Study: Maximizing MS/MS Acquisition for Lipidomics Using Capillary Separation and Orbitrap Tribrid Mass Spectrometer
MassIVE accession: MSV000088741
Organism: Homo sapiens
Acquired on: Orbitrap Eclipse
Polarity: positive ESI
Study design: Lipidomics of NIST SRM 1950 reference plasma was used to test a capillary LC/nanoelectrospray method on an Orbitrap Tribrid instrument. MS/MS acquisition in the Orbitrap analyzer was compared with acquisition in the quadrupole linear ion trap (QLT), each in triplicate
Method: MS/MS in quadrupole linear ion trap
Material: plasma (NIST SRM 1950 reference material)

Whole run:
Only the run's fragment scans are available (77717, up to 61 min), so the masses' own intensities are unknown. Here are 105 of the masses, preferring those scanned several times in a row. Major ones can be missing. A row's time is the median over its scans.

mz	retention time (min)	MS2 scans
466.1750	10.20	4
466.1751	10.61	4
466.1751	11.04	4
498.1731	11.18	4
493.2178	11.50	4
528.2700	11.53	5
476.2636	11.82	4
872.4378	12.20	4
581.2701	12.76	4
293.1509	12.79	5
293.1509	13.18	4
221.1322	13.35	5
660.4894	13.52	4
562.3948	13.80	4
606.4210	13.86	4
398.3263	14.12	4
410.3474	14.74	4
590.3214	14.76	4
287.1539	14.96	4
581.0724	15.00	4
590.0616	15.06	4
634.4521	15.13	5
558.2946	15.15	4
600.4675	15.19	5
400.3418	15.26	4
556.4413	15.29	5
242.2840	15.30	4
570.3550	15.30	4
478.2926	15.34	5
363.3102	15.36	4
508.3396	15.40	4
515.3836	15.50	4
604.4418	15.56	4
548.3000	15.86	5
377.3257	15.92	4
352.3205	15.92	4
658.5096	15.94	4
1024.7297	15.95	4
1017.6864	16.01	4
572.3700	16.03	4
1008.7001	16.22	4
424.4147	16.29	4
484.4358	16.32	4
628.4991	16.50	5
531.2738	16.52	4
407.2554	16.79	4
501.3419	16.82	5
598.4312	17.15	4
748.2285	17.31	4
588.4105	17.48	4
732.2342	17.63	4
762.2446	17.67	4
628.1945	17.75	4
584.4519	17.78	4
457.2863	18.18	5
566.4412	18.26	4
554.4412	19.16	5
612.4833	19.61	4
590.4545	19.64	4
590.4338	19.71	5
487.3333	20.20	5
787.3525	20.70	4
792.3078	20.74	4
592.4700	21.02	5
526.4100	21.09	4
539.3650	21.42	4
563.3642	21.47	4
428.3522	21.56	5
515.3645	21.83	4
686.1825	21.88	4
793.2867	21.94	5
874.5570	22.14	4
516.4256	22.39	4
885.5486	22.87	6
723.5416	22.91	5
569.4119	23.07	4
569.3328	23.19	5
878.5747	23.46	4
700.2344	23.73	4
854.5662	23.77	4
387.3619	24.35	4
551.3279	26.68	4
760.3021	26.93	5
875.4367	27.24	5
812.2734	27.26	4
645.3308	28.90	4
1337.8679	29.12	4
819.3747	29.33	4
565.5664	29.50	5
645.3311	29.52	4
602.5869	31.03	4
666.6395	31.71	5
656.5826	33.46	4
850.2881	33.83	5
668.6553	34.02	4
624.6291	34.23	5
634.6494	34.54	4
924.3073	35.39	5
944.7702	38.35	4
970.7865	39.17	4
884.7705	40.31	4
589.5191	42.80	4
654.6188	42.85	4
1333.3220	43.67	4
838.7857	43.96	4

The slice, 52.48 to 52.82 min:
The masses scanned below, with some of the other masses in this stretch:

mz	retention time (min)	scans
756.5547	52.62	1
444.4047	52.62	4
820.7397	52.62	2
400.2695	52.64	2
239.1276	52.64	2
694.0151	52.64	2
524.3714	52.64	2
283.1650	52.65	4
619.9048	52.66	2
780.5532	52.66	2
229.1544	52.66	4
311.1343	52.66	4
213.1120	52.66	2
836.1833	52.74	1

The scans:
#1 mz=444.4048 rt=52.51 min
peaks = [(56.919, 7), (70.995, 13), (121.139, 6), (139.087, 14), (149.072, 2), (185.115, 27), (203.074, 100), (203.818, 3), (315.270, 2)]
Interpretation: The ion is C26H54NO4+. A better scan would help confirm this.

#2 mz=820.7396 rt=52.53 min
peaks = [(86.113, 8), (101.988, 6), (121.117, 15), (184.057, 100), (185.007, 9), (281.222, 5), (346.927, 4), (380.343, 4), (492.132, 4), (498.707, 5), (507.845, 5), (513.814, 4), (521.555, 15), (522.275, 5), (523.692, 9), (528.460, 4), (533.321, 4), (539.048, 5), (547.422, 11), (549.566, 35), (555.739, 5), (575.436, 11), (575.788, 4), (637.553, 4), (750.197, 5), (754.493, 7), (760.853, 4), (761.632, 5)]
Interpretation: Tentative composition C51H98NO6+. Much of the strong signal is not assigned to this ion.

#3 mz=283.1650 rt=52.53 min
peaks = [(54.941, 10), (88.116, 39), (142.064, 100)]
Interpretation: Tentative composition C14H23N2O4+. A better scan would help confirm this.
Peak assignments:
- 142.064 = C10H8N+

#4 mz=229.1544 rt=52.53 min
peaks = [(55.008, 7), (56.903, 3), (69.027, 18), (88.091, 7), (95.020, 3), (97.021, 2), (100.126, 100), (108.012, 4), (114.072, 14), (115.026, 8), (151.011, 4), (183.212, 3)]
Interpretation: Tentative composition C11H21N2O3+. A better scan would help confirm this.

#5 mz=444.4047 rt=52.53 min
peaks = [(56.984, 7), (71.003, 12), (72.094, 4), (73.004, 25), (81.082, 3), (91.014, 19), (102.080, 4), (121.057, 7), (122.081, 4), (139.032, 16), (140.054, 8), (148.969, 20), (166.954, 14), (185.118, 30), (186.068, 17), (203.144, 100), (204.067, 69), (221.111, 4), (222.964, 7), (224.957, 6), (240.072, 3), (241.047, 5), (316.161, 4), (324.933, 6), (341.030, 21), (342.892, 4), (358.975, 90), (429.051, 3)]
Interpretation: Tentative composition C26H54NO4+. Much of the strong signal is not assigned to this ion.

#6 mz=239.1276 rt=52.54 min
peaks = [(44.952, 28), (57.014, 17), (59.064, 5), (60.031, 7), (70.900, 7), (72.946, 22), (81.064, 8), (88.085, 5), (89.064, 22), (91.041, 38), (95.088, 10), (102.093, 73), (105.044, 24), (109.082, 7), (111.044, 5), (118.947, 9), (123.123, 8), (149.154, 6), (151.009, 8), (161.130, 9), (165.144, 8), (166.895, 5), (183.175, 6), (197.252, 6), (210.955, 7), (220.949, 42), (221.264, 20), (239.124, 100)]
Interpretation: Unknown.

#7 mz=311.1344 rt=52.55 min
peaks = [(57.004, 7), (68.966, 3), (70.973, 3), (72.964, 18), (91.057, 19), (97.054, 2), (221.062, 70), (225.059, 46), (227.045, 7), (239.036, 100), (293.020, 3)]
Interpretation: Reads as siloxane background ion. A better scan would help confirm this.

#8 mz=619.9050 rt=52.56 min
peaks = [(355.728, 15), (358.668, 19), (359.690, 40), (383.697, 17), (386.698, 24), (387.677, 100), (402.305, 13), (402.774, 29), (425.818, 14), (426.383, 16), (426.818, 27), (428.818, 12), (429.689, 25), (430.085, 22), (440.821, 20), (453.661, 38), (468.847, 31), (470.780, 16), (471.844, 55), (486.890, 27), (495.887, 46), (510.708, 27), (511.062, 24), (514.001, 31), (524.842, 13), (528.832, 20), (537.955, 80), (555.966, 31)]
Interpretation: Reads as inorganic or metal-containing ion.

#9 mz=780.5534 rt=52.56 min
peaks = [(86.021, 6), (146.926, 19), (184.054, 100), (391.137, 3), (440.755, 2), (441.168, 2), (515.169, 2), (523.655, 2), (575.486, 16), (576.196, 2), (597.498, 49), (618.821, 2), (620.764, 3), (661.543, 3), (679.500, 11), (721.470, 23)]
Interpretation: Tentative composition C44H79NO8P+. Much of the strong signal is not assigned to this ion.

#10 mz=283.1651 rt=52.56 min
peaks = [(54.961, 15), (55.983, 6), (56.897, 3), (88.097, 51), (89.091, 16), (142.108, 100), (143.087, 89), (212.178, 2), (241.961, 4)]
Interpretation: Tentative composition C14H23N2O4+. A better scan would help confirm this. Much of the strong signal is not assigned to this ion.

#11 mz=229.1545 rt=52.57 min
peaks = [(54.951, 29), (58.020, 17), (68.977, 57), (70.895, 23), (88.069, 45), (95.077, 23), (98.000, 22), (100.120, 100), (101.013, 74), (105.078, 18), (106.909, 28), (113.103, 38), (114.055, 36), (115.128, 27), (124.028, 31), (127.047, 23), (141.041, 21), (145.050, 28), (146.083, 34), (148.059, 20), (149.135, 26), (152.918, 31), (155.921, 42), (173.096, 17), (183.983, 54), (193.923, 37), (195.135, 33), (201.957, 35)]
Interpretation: Tentative composition C11H21N2O3+. A better scan would help confirm this. Much of the strong signal is not assigned to this ion.

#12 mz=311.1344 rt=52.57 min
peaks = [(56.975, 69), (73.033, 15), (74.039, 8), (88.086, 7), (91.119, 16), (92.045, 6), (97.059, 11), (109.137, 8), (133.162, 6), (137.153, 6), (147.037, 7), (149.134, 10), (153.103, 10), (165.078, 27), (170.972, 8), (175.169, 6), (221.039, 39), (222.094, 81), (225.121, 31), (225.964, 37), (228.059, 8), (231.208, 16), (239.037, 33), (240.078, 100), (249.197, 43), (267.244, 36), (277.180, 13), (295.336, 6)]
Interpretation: Reads as siloxane background ion. A better scan would help confirm this.

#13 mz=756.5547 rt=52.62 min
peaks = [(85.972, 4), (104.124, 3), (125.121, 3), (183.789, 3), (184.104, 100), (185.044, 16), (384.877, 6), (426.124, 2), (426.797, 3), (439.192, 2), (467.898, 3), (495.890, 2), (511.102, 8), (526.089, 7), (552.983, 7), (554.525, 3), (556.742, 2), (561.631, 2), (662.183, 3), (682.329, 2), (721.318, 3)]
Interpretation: Tentative composition C42H79NO8P+. A better scan would help confirm this. Much of the strong signal is not assigned to this ion.

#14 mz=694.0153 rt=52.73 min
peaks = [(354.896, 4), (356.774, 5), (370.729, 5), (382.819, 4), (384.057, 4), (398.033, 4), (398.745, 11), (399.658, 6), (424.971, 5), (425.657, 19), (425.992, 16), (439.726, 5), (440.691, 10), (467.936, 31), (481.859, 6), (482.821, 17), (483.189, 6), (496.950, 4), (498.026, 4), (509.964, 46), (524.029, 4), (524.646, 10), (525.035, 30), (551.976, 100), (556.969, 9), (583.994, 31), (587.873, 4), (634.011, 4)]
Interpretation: Reads as inorganic or metal-containing ion.

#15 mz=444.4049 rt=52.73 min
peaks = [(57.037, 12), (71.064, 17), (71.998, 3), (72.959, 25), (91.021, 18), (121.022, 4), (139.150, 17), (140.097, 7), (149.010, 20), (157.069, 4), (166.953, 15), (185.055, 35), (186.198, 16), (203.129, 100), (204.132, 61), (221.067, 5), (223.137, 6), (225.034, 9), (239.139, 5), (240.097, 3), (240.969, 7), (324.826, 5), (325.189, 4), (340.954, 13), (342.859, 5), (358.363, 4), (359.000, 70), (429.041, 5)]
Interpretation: Tentative composition C26H54NO4+. Much of the strong signal is not assigned to this ion.

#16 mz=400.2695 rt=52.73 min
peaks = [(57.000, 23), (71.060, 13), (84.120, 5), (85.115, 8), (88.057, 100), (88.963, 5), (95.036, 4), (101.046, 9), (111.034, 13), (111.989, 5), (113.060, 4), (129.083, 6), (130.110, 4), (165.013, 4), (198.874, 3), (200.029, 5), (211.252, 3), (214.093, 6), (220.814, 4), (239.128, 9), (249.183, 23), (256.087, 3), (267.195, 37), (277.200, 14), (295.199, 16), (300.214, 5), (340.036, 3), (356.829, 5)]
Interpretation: The ion is C21H38NO6+. Much of the strong signal is not assigned to this ion.

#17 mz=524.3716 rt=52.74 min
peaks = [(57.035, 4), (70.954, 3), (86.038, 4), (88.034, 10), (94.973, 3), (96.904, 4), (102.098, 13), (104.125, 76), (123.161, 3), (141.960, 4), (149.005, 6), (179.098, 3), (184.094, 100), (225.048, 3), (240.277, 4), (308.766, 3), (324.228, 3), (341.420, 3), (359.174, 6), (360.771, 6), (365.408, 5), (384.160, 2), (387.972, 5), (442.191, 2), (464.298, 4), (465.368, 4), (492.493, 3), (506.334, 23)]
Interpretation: Tentative composition C26H55NO7P+. A better scan would help confirm this.

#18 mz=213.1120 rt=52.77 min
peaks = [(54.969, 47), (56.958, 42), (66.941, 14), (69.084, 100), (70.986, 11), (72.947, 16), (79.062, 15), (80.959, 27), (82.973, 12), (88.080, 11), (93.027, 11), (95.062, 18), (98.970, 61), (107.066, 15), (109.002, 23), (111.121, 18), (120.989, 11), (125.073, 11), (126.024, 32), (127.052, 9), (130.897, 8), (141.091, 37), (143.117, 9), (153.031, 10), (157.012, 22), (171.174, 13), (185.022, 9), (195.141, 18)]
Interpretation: Not annotated.

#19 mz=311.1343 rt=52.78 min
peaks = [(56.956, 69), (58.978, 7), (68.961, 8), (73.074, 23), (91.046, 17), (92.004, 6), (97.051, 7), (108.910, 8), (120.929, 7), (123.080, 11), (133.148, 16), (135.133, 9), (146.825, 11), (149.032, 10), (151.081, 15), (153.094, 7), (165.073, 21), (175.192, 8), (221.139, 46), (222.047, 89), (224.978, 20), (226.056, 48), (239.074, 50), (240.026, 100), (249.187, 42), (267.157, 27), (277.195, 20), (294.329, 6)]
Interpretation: Reads as siloxane background ion. A better scan would help confirm this.

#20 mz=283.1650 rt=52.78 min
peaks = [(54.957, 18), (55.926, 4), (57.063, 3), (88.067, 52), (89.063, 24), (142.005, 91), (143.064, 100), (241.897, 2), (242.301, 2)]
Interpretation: Tentative composition C14H23N2O4+. A better scan would help confirm this. Much of the strong signal is not assigned to this ion.

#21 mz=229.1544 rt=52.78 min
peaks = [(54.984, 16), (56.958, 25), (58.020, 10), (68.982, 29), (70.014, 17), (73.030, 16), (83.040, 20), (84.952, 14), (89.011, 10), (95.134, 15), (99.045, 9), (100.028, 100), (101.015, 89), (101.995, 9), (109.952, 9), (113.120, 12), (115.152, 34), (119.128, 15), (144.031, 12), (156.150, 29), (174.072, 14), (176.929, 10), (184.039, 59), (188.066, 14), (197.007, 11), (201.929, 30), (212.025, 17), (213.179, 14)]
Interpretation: Tentative composition C11H21N2O3+. A better scan would help confirm this. Much of the strong signal is not assigned to this ion.

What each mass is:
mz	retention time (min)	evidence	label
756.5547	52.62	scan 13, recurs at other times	tentatively C42H79NO8P+ (the spectrum may be mixed) (perhaps background, or a peak's tail)
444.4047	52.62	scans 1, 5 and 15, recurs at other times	probably C26H54NO4+ (perhaps background, or a peak's tail)
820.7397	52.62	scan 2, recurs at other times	tentatively C51H98NO6+ (the spectrum may be mixed) (perhaps background, or a peak's tail)
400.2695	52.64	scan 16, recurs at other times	probably C21H38NO6+ (the spectrum may be mixed) (perhaps background, or a peak's tail)
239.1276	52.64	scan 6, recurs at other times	unknown (perhaps background, or a peak's tail)
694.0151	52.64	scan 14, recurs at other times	probably an inorganic or metal-containing ion (perhaps background, or a peak's tail)
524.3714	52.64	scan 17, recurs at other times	tentatively C26H55NO7P+ (perhaps background, or a peak's tail)
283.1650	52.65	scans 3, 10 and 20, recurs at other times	tentatively C14H23N2O4+ (perhaps background, or a peak's tail)
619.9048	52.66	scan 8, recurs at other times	probably an inorganic or metal-containing ion (perhaps background, or a peak's tail)
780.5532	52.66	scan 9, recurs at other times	tentatively C44H79NO8P+ (the spectrum may be mixed) (perhaps background, or a peak's tail)
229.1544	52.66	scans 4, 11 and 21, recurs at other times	tentatively C11H21N2O3+ (perhaps background, or a peak's tail)
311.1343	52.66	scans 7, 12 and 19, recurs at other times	probably a siloxane background ion (perhaps background, or a peak's tail)
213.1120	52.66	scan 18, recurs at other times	unknown (perhaps background, or a peak's tail)
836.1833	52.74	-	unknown